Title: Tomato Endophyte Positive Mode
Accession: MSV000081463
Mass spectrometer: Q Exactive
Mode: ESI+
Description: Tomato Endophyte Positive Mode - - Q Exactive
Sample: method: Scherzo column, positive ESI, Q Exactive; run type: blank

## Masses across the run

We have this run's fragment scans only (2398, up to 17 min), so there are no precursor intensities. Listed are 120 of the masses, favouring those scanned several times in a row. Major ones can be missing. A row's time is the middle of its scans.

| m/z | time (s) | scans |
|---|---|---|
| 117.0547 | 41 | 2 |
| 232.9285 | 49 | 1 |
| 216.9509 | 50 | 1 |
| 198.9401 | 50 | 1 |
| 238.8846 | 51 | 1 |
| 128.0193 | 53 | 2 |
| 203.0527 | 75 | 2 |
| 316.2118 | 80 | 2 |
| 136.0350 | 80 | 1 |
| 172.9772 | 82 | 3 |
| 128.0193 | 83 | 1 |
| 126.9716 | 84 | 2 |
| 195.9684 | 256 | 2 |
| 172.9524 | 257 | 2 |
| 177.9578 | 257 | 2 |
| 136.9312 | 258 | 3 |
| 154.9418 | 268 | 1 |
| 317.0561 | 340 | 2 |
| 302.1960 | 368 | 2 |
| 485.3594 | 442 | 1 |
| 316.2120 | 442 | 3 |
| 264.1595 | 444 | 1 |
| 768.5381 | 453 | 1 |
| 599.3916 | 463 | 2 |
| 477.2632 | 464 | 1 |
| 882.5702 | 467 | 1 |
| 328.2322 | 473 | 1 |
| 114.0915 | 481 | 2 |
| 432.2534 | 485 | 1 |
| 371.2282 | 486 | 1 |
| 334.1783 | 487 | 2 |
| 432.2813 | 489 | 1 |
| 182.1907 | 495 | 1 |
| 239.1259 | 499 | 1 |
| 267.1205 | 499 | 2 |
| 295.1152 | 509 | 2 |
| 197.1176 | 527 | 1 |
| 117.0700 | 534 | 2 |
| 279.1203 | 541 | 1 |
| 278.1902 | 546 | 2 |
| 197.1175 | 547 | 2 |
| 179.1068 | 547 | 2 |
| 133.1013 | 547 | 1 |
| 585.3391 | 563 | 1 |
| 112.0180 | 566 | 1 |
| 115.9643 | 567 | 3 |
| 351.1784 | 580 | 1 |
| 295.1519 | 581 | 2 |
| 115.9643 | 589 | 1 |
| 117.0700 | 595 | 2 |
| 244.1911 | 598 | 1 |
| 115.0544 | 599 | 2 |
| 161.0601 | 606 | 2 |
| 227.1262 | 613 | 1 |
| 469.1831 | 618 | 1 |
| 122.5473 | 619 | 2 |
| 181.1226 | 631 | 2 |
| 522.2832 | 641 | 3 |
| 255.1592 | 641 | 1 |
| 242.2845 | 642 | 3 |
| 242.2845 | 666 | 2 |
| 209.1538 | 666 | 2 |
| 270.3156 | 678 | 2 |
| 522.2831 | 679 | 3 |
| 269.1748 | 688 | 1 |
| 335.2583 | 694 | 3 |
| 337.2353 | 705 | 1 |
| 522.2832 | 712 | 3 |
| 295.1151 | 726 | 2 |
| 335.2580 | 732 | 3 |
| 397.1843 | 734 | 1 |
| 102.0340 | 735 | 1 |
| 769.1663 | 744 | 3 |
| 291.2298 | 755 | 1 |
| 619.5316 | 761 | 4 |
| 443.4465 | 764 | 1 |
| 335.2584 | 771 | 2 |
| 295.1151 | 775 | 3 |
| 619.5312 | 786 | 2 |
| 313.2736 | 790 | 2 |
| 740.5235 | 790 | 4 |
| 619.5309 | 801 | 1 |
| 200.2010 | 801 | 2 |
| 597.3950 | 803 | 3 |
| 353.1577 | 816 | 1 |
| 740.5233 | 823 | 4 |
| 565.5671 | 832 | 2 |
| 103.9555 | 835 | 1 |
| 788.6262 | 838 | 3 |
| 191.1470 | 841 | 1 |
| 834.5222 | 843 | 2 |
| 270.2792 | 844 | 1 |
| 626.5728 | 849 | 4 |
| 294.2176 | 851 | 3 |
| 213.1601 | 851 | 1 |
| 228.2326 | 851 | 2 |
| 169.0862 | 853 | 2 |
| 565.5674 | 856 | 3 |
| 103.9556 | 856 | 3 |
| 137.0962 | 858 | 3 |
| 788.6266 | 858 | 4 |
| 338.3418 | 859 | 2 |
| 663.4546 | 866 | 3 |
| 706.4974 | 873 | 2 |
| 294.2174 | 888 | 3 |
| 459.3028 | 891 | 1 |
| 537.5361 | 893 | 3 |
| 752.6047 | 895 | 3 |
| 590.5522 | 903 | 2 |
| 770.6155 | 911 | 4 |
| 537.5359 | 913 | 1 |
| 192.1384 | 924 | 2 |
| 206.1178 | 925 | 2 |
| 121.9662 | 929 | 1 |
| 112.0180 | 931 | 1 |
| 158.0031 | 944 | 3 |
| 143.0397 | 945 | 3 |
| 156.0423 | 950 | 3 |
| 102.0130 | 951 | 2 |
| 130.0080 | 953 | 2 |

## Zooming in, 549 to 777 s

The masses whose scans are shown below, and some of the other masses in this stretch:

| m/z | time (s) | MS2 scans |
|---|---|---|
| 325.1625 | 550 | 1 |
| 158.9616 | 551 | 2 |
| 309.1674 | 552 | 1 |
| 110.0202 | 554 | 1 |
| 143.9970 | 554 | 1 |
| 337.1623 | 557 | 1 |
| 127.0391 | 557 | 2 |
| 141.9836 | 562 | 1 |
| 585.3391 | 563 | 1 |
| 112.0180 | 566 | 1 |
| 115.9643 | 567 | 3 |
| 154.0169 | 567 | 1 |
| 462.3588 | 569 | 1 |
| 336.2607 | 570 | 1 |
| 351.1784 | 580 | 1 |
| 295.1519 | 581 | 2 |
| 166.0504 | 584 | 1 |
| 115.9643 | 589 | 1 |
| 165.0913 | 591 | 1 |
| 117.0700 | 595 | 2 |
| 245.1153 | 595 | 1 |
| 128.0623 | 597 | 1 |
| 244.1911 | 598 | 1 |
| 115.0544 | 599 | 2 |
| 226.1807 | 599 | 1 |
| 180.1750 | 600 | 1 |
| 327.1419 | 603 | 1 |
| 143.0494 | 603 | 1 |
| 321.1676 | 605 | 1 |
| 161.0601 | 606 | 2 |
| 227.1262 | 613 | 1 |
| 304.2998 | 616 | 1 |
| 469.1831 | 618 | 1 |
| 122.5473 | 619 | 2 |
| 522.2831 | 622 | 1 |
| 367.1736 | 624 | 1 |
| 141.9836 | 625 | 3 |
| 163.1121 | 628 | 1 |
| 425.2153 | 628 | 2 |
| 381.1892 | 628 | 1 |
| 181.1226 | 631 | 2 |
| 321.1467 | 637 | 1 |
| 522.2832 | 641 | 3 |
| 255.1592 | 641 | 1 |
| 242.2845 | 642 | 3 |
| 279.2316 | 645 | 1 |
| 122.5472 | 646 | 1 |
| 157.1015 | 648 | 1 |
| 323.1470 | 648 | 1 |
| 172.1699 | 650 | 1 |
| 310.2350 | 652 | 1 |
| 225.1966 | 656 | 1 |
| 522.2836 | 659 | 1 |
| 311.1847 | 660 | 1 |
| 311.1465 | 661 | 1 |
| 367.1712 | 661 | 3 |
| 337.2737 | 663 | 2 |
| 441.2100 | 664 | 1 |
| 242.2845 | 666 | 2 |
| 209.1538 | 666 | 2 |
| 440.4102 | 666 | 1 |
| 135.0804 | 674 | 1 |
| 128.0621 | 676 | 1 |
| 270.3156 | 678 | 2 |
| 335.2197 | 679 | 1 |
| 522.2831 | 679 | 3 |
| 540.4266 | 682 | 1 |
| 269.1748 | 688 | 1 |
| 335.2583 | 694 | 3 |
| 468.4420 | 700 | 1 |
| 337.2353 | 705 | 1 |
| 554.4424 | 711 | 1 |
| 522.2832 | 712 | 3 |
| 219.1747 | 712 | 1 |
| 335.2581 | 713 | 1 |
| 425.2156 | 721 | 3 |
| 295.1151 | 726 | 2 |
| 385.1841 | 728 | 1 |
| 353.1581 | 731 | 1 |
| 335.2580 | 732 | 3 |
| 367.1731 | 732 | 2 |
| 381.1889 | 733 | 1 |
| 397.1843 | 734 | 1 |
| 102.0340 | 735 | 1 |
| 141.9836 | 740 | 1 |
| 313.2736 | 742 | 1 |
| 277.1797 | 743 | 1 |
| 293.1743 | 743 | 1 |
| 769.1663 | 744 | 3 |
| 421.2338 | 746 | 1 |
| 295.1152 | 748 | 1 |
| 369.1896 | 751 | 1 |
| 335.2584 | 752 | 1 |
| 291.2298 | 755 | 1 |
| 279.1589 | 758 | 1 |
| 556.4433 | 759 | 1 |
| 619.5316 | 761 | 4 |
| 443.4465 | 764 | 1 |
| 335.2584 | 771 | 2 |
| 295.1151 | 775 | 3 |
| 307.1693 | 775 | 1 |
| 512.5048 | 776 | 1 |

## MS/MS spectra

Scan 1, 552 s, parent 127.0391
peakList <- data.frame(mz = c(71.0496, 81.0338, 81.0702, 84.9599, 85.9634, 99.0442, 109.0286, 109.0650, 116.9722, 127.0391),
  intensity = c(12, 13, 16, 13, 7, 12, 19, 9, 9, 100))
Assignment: Ion formula C6H7O3+; adduct and structure open.

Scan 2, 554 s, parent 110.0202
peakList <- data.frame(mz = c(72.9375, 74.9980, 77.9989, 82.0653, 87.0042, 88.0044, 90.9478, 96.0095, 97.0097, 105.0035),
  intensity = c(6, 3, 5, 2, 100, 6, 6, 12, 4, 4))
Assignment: Reads as inorganic or metal-containing ion.

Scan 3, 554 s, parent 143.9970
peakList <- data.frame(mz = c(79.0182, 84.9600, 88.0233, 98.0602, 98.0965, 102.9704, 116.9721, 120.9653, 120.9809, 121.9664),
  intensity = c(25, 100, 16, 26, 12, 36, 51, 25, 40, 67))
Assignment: Reads as inorganic or metal-containing ion. A better scan would help confirm this.

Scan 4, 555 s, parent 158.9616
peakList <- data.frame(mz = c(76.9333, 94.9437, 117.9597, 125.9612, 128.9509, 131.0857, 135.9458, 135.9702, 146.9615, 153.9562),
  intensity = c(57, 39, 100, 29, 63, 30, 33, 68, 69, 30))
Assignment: Reads as salt cluster ion.

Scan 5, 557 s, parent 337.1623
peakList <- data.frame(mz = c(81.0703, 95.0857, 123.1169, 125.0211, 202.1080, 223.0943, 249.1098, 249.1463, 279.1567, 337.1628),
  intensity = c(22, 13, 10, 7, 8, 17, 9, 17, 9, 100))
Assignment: Best ion formula, uncertain: C16H26NaO6+. A better scan would help confirm this.
Structure candidates for C16H26O6 [M+Na]+, most likely first:
Isoaigialone A, CCCCCCCC1OC2=C(C(=O)OC2(C)O)C(O)C1(C)O, p=0.12
other, p=0.88
Peak formulas, by exact mass:
337.1628 C16H26NaO6+ precursor
279.1567 C14H24NaO4+ (C2H2O2 lost)
249.1463 C13H22NaO3+ (C3H4O3 lost)
249.1098 C12H18NaO4+ (C4H8O2 lost)
223.0943 C10H16NaO4+ (C6H10O2 lost)
125.0211 C4H6NaO3+
123.1169 C9H15+
95.0857 C7H11+
81.0703 C6H9+

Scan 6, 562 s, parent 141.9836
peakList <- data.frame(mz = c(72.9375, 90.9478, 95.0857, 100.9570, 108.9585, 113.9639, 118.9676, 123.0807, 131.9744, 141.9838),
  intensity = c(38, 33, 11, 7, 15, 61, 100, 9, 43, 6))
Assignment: Reads as inorganic or metal-containing ion.

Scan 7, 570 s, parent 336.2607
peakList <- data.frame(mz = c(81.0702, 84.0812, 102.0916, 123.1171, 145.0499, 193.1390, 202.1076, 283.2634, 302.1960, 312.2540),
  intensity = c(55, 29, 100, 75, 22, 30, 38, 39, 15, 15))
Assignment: By mass alone: 123.1171 C9H15+, 84.0812 C5H10N+, 81.0702 C6H9+. Possible markers: 84.0812 (lysine or pipecolate immonium).

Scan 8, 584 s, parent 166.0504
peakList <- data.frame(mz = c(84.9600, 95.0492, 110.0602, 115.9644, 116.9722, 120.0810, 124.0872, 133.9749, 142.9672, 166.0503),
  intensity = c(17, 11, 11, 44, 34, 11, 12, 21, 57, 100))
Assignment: C8H8NO3+; most likely C8H7NO3 as [M+H]+. No structure assigned. Much of the strong signal is not assigned to this ion.

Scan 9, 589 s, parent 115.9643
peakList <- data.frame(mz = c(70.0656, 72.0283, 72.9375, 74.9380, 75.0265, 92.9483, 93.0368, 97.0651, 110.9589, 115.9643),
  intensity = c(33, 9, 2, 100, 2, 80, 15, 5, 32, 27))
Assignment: Reads as inorganic or metal-containing ion.

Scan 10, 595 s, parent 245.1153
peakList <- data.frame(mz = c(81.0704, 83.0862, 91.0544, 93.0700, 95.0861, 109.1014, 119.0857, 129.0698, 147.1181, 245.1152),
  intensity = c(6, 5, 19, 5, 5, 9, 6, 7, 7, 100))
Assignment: Best ion formula, uncertain: C13H18NaO3+.
Peak formulas, by exact mass:
245.1152 C13H18NaO3+ precursor
147.1181 C11H15+ (C2H3NaO3 lost)
129.0698 C10H9+
119.0857 C9H11+ (C4H7NaO3 lost)
109.1014 C8H13+ (C5H5NaO3 lost)
95.0861 C7H11+ (C6H7NaO3 lost)
93.0700 C7H9+ (C6H9NaO3 lost)
91.0544 C7H7+ (C6H11NaO3 lost)
83.0862 C6H11+ (C7H7NaO3 lost)
81.0704 C6H9+ (C7H9NaO3 lost)

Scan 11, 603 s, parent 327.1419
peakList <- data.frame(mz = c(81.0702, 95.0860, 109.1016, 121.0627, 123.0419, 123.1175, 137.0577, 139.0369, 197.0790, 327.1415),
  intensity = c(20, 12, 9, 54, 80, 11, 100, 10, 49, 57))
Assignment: C14H24NaO7+; most likely C14H24O7 as [M+Na]+. No structure assigned.
Peak formulas, by exact mass:
327.1415 C14H24NaO7+ precursor
197.0790 C8H14NaO4+ (C6H10O3 lost)
139.0369 C5H8NaO3+ (C9H16O4 lost)
137.0577 C6H10NaO2+ (C8H14O5 lost)
123.1175 C9H15+
123.0419 C5H8NaO2+
121.0627 C6H10NaO+
109.1016 C8H13+
95.0860 C7H11+
81.0702 C6H9+

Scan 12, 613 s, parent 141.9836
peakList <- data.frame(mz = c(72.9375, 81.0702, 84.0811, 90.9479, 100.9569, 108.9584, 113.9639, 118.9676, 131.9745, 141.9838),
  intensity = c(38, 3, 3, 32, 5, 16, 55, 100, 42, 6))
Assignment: Reads as inorganic or metal-containing ion.

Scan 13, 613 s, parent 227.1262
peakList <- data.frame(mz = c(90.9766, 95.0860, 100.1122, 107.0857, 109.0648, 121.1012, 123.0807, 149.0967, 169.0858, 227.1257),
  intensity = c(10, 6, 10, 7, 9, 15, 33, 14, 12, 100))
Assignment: By mass alone: 121.1012 C9H13+, 107.0857 C8H11+.

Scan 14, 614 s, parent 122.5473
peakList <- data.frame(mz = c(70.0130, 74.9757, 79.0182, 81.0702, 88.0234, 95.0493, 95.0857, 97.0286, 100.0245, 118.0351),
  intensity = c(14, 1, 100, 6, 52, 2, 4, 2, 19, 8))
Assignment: No annotation.

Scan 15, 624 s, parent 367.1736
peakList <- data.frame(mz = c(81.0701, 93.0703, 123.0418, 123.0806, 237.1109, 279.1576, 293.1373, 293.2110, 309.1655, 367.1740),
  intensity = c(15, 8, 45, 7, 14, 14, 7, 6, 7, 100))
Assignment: C17H28NaO7+; most likely C17H28O7 as [M+Na]+. No structure assigned. A better scan would help confirm this.
Peak formulas, by exact mass:
367.1740 C17H28NaO7+ precursor
279.1576 C14H24NaO4+ (C3H4O3 lost)
237.1109 C11H18NaO4+ (C6H10O3 lost)
123.0806 C8H11O+
123.0418 C5H8NaO2+
93.0703 C7H9+
81.0701 C6H9+

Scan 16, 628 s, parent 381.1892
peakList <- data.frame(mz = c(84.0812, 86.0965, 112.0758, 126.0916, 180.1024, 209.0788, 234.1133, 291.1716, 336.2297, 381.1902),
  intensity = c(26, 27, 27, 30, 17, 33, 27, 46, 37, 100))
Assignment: By mass alone: 86.0965 C5H12N+, 84.0812 C5H10N+. Possible markers: 86.0965 (leucine or isoleucine immonium), 84.0812 (lysine or pipecolate immonium).

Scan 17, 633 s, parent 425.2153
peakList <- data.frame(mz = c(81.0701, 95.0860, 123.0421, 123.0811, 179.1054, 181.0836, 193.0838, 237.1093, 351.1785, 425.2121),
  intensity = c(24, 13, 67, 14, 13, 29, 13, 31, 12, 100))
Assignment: C20H34NaO8+; most likely C20H34O8 as [M+Na]+. No structure assigned.
Peak formulas, by exact mass:
425.2121 C20H34NaO8+ precursor
237.1093 C11H18NaO4+ (C9H16O4 lost)
193.0838 C9H14NaO3+
181.0836 C8H14NaO3+
179.1054 C9H16NaO2+
123.0811 C8H11O+
123.0421 C5H8NaO2+
95.0860 C7H11+
81.0701 C6H9+

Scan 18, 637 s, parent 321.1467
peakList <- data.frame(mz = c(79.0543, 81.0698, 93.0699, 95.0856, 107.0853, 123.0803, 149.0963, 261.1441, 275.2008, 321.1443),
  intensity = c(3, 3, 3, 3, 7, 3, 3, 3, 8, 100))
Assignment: Best ion formula, uncertain: C16H21N2O5+. This spectrum alone may not be enough to confirm it.
Structure candidates for C16H20N2O5 [M+H]+, most likely first:
Cc1ncc(CO)c(Cc2nc(C)c(O)c(CO)c2CO)c1O, p=0.20
Cc1ncc(CO)c(CO)c1Oc1c(C)ncc(CO)c1CO, p=0.03
other, p=0.77
Peak formulas, by exact mass:
321.1443 C16H21N2O5+ precursor
149.0963 C10H13O+ (C6H8N2O4 lost)
123.0803 C8H11O+ (C8H10N2O4 lost)
107.0853 C8H11+
95.0856 C7H11+
93.0699 C7H9+
81.0698 C6H9+
79.0543 C6H7+

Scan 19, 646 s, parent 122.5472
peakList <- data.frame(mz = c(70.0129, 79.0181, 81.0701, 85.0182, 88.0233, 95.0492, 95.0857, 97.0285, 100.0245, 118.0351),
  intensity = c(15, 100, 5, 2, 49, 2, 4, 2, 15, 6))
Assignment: Unassigned.

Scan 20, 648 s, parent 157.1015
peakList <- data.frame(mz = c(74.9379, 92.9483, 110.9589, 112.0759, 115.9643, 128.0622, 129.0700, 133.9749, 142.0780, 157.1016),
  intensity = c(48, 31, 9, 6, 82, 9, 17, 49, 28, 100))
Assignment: Best ion formula, uncertain: C12H13+. Much of the strong signal is not assigned to this ion.

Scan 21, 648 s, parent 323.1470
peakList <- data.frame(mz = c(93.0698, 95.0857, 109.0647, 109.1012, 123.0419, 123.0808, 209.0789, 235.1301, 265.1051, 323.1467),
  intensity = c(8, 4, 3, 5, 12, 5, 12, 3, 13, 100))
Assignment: Best ion formula, uncertain: C15H24NaO6+.
Peak formulas, by exact mass:
323.1467 C15H24NaO6+ precursor
265.1051 C12H18NaO5+ (C3H6O lost)
235.1301 C12H20NaO3+ (C3H4O3 lost)
209.0789 C9H14NaO4+ (C6H10O2 lost)
123.0808 C8H11O+
123.0419 C5H8NaO2+
109.1012 C8H13+
109.0647 C7H9O+
95.0857 C7H11+
93.0698 C7H9+

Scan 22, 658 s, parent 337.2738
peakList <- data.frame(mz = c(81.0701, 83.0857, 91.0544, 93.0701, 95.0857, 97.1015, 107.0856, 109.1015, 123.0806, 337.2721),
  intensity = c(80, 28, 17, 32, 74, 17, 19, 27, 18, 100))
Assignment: A weak lead: MG 18:2, C21H38O4, [M+H-H2O]+.
Peak formulas, by exact mass:
337.2721 C21H37O3+ precursor
123.0806 C8H11O+
109.1015 C8H13+
107.0856 C8H11+
97.1015 C7H13+
95.0857 C7H11+
93.0701 C7H9+
91.0544 C7H7+
83.0857 C6H11+
81.0701 C6H9+

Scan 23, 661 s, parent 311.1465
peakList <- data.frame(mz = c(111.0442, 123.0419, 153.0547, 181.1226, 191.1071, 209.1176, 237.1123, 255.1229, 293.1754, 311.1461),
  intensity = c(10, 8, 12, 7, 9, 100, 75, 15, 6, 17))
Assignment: Best ion formula, uncertain: C14H24NaO6+.
Peak formulas, by exact mass:
311.1461 C14H24NaO6+ precursor
255.1229 C13H19O5+
237.1123 C13H17O4+
209.1176 C12H17O3+
191.1071 C12H15O2+
181.1226 C11H17O2+ (C3H7NaO4 lost)
153.0547 C8H9O3+
123.0419 C5H8NaO2+ (C9H16O4 lost)
111.0442 C6H7O2+

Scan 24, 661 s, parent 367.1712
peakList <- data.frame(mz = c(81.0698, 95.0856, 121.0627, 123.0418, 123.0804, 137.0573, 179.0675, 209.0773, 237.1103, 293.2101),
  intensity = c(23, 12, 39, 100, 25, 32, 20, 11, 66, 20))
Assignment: C17H28NaO7+; most likely C17H28O7 as [M+Na]+. No structure assigned.
Peak formulas, by exact mass:
237.1103 C11H18NaO4+ (C6H10O3 lost)
179.0675 C8H12NaO3+ (C9H16O4 lost)
137.0573 C6H10NaO2+
123.0804 C8H11O+
123.0418 C5H8NaO2+
121.0627 C6H10NaO+
95.0856 C7H11+
81.0698 C6H9+

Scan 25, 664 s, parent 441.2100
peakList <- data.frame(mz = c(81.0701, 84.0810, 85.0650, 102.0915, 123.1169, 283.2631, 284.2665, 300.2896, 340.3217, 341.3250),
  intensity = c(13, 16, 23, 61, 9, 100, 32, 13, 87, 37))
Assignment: By mass alone: 123.1169 C9H15+, 84.0810 C5H10N+, 81.0701 C6H9+. Possible markers: 84.0810 (lysine or pipecolate immonium).

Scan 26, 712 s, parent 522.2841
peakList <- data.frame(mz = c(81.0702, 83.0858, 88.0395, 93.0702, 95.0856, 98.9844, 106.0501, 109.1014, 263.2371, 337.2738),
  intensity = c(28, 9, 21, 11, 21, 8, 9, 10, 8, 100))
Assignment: Likely the lipid LPS 18:2 (C24H44NO9P, [M+H]+).
Peak formulas, by exact mass:
337.2738 C21H37O3+ (C3H8NO6P lost)
263.2371 C18H31O+
109.1014 C8H13+
106.0501 C3H8NO3+
98.9844 H4O4P+
95.0856 C7H11+
93.0702 C7H9+
88.0395 C3H6NO2+
83.0858 C6H11+
81.0702 C6H9+

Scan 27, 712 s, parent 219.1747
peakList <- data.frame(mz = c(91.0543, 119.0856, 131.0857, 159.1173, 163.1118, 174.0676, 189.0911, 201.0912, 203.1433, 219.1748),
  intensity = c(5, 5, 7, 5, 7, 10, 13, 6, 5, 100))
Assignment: Ion formula C15H23O+; adduct and structure open.
Peak formulas, by exact mass:
219.1748 C15H23O+ precursor
203.1433 C14H19O+ (CH4 lost)
163.1118 C11H15O+ (C4H8 lost)
159.1173 C12H15+ (C3H8O lost)
131.0857 C10H11+ (C5H12O lost)
119.0856 C9H11+ (C6H12O lost)
91.0543 C7H7+ (C8H16O lost)

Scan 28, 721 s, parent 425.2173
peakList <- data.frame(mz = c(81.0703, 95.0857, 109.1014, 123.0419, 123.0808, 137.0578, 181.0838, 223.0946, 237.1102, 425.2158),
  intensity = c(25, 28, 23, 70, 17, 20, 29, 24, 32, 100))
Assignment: C20H34NaO8+; most likely C20H34O8 as [M+Na]+. No structure assigned.
Peak formulas, by exact mass:
425.2158 C20H34NaO8+ precursor
237.1102 C11H18NaO4+ (C9H16O4 lost)
223.0946 C10H16NaO4+
181.0838 C8H14NaO3+
137.0578 C6H10NaO2+
123.0808 C8H11O+
123.0419 C5H8NaO2+
109.1014 C8H13+
95.0857 C7H11+
81.0703 C6H9+

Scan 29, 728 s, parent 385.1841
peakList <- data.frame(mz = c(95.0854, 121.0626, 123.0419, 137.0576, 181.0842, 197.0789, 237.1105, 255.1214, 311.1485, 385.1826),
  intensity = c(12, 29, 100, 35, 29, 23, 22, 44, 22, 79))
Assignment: Candidate ion formulas, none certain: C17H30NaO8+ 0.17. By mass alone: 95.0854 C7H11+.

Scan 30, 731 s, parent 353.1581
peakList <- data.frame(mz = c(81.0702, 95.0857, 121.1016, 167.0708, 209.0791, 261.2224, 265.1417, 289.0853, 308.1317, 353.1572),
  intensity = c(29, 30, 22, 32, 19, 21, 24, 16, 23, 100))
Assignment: By mass alone: 121.1016 C9H13+, 95.0857 C7H11+, 81.0702 C6H9+.

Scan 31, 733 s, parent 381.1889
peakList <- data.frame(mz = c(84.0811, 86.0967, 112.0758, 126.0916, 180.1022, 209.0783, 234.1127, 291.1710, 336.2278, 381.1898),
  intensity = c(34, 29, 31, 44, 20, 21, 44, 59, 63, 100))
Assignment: By mass alone: 86.0967 C5H12N+, 84.0811 C5H10N+. Possible markers: 86.0967 (leucine or isoleucine immonium), 84.0811 (lysine or pipecolate immonium).

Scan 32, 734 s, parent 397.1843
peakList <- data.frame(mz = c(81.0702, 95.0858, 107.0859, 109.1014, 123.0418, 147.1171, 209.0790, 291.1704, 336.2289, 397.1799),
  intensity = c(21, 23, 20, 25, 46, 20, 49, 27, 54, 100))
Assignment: By mass alone: 147.1171 C11H15+, 109.1014 C8H13+, 107.0859 C8H11+, 95.0858 C7H11+, 81.0702 C6H9+.

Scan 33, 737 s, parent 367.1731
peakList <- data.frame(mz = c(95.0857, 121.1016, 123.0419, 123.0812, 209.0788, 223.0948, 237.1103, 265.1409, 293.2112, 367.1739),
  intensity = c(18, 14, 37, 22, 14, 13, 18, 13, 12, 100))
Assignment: C17H28NaO7+; most likely C17H28O7 as [M+Na]+. No structure assigned.
Peak formulas, by exact mass:
367.1739 C17H28NaO7+ precursor
265.1409 C13H22NaO4+ (C4H6O3 lost)
237.1103 C11H18NaO4+ (C6H10O3 lost)
223.0948 C10H16NaO4+ (C7H12O3 lost)
209.0788 C9H14NaO4+ (C8H14O3 lost)
123.0812 C8H11O+
123.0419 C5H8NaO2+
121.1016 C9H13+
95.0857 C7H11+

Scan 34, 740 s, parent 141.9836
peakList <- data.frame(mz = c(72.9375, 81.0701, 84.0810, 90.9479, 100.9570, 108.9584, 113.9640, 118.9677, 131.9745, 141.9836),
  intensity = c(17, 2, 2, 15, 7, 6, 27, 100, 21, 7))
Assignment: Reads as inorganic or metal-containing ion.

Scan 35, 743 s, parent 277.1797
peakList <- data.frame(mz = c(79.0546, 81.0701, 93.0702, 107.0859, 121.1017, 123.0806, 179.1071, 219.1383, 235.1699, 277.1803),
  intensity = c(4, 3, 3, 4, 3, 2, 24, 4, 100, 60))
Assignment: C17H25O3+; most likely C17H24O3 as [M+H]+. No structure assigned.
Structure candidates for C17H24O3 [M+H]+, most likely first:
(3,6-ditert-butyl-2-formylphenyl) acetate, CC(=O)Oc1c(C(C)(C)C)ccc(C(C)(C)C)c1C=O, p=0.09
(2,6-ditert-butyl-4-formylphenyl) acetate, CC(=O)Oc1c(C(C)(C)C)cc(C=O)cc1C(C)(C)C, p=0.04
CC(=O)OC=C1C=C(C(C)(C)C)C(=O)C(C(C)(C)C)=C1, p=0.03
other, p=0.84
Peak formulas, by exact mass:
277.1803 C17H25O3+ precursor
235.1699 C15H23O2+ (C2H2O lost)
179.1071 C11H15O2+ (C6H10O lost)

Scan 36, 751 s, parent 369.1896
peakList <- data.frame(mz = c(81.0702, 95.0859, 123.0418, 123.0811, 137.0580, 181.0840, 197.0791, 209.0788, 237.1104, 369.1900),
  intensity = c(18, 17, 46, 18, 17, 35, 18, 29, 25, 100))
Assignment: C17H30NaO7+; most likely C17H30O7 as [M+Na]+. No structure assigned.
Peak formulas, by exact mass:
369.1900 C17H30NaO7+ precursor
237.1104 C11H18NaO4+ (C6H12O3 lost)
209.0788 C9H14NaO4+ (C8H16O3 lost)
197.0791 C8H14NaO4+ (C9H16O3 lost)
181.0840 C8H14NaO3+ (C9H16O4 lost)
137.0580 C6H10NaO2+
123.0811 C8H11O+
123.0418 C5H8NaO2+
95.0859 C7H11+
81.0702 C6H9+

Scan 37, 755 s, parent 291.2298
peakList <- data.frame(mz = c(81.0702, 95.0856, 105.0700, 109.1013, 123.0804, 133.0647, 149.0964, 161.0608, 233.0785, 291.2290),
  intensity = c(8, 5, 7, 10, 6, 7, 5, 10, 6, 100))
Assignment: By mass alone: 109.1013 C8H13+, 95.0856 C7H11+, 81.0702 C6H9+.

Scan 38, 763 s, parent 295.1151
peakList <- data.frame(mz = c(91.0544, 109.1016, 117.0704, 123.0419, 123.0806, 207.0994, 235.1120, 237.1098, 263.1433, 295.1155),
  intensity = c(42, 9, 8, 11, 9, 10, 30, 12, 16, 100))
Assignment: Best ion formula, uncertain: C13H20NaO6+. A better scan would help confirm this.
Peak formulas, by exact mass:
295.1155 C13H20NaO6+ precursor
237.1098 C11H18NaO4+ (C2H2O2 lost)
207.0994 C10H16NaO3+ (C3H4O3 lost)
123.0806 C8H11O+ (C5H9NaO5 lost)
123.0419 C5H8NaO2+ (C8H12O4 lost)
117.0704 C9H9+
109.1016 C8H13+ (C5H7NaO6 lost)
91.0544 C7H7+

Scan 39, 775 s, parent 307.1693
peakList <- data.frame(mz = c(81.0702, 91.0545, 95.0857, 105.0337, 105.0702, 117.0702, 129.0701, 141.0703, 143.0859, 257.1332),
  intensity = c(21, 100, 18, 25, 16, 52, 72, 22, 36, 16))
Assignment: Best ion formula, uncertain: C21H23O2+.
Peak formulas, by exact mass:
257.1332 C20H17+
143.0859 C11H11+ (C10H12O2 lost)
141.0703 C11H9+ (C10H14O2 lost)
129.0701 C10H9+ (C11H14O2 lost)
117.0702 C9H9+ (C12H14O2 lost)
105.0702 C8H9+
105.0337 C7H5O+
95.0857 C7H11+
91.0545 C7H7+
81.0702 C6H9+

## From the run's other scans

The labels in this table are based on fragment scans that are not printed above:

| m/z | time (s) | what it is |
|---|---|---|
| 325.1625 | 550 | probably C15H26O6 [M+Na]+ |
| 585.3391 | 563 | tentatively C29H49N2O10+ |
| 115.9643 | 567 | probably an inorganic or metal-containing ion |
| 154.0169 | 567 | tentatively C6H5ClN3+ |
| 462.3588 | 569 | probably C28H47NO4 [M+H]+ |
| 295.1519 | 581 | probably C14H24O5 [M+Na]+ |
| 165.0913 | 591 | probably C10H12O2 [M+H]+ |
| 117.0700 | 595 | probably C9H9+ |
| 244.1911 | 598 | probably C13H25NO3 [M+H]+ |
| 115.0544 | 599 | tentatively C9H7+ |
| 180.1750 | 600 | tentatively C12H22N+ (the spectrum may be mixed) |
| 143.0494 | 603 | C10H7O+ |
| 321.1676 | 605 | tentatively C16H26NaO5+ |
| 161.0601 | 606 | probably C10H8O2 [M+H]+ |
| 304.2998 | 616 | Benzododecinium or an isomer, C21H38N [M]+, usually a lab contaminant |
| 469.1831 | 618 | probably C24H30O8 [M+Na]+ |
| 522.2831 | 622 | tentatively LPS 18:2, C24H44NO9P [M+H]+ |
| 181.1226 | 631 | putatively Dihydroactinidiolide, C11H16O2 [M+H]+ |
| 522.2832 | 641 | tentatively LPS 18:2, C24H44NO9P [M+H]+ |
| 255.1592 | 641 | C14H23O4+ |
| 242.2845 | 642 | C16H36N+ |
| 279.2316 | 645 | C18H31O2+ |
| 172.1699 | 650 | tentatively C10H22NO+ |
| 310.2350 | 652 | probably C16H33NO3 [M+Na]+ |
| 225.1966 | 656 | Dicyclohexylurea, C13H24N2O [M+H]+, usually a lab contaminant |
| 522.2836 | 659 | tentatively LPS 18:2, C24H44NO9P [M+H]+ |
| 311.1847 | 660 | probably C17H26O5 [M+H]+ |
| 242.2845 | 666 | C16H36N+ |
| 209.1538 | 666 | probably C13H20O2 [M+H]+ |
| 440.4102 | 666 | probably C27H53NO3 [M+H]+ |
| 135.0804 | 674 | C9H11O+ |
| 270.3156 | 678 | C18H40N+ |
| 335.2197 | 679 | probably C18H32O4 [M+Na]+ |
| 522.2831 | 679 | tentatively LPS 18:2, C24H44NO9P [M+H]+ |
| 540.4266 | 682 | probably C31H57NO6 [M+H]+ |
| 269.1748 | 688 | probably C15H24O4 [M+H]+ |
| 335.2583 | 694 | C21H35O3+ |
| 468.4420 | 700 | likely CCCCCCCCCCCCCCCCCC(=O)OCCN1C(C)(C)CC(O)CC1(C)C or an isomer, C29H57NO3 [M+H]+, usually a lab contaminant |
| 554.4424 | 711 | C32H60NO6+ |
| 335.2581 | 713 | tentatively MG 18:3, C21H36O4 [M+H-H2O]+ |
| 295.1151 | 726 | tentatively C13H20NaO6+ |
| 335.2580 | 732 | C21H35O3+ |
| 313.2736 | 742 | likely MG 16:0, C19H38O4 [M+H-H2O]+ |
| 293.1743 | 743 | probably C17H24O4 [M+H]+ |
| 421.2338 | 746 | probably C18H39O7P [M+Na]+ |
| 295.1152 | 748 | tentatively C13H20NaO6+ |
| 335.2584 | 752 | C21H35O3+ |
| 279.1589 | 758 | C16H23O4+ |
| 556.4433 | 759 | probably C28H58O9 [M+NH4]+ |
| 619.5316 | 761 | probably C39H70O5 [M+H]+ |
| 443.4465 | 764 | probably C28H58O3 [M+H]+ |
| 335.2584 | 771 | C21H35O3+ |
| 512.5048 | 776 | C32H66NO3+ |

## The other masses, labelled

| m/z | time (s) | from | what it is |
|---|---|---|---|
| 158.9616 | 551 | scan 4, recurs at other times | probably a salt cluster ion (perhaps background, or a peak's tail) |
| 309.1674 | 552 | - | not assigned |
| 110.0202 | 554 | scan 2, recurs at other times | probably an inorganic or metal-containing ion (perhaps background, or a peak's tail) |
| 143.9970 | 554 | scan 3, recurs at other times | probably an inorganic or metal-containing ion (perhaps background, or a peak's tail) |
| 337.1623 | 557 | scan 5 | tentatively C16H26NaO6+ |
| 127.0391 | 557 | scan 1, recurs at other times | probably C6H7O3+ (perhaps background, or a peak's tail) |
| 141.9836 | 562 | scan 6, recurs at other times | probably an inorganic or metal-containing ion (perhaps background, or a peak's tail) |
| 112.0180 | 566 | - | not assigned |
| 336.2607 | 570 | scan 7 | not assigned |
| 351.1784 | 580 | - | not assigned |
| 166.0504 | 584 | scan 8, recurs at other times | probably C8H7NO3 [M+H]+ (the spectrum may be mixed) (perhaps background, or a peak's tail) |
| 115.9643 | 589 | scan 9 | probably an inorganic or metal-containing ion |
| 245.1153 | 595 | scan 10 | tentatively C13H18NaO3+ |
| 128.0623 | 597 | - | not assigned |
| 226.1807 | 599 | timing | probably [M+H-H2O]+ of the molecule that gives 244.1911 (C13H25NO3) |
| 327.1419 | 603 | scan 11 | probably C14H24O7 [M+Na]+ |
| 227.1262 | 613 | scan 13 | not assigned |
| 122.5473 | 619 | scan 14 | not assigned |
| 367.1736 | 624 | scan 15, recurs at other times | probably C17H28O7 [M+Na]+ (perhaps background, or a peak's tail) |
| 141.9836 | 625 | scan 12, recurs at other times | probably an inorganic or metal-containing ion (perhaps background, or a peak's tail) |
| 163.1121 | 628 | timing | probably [M+H-H2O]+ of the molecule that gives 181.1226 (putatively Dihydroactinidiolide) |
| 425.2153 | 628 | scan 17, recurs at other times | probably C20H34O8 [M+Na]+ (perhaps background, or a peak's tail) |
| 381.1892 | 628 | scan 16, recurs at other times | not assigned (perhaps background, or a peak's tail) |
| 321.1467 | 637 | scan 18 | tentatively C16H21N2O5+ |
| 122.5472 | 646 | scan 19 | not assigned |
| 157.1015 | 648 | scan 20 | tentatively C12H13+ (the spectrum may be mixed) |
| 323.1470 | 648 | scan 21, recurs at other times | tentatively C15H24NaO6+ (perhaps background, or a peak's tail) |
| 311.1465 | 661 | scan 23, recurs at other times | tentatively C14H24NaO6+ (perhaps background, or a peak's tail) |
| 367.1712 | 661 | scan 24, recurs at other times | probably C17H28O7 [M+Na]+ (perhaps background, or a peak's tail) |
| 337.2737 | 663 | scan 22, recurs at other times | tentatively MG 18:2, C21H38O4 [M+H-H2O]+ (perhaps background, or a peak's tail) |
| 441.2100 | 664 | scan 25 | not assigned |
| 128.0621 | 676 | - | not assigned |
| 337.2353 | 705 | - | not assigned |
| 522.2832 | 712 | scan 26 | likely LPS 18:2, C24H44NO9P [M+H]+ |
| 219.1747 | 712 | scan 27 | C15H23O+ |
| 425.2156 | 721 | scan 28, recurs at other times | probably C20H34O8 [M+Na]+ (perhaps background, or a peak's tail) |
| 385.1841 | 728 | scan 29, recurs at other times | not assigned (perhaps background, or a peak's tail) |
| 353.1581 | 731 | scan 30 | not assigned |
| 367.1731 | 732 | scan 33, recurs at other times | probably C17H28O7 [M+Na]+ (perhaps background, or a peak's tail) |
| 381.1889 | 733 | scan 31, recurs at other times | not assigned (perhaps background, or a peak's tail) |
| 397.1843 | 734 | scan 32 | not assigned |
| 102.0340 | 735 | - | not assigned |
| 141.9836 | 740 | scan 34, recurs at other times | probably an inorganic or metal-containing ion (perhaps background, or a peak's tail) |
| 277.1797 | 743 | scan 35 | probably C17H24O3 [M+H]+ |
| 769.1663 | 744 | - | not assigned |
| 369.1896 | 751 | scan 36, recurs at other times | probably C17H30O7 [M+Na]+ (perhaps background, or a peak's tail) |
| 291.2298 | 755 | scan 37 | not assigned |
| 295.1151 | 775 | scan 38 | tentatively C13H20NaO6+ |
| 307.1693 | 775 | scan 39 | tentatively C21H23O2+ |

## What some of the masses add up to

- At 598 s, 2 masses probably come from one molecule, C13H25NO3: 244.1911 [M+H]+ and 226.1807 [M+H-H2O]+.
- At 631 s, 2 masses probably come from one molecule, putatively Dihydroactinidiolide (C11H16O2): 181.1226 [M+H]+ and 163.1121 [M+H-H2O]+.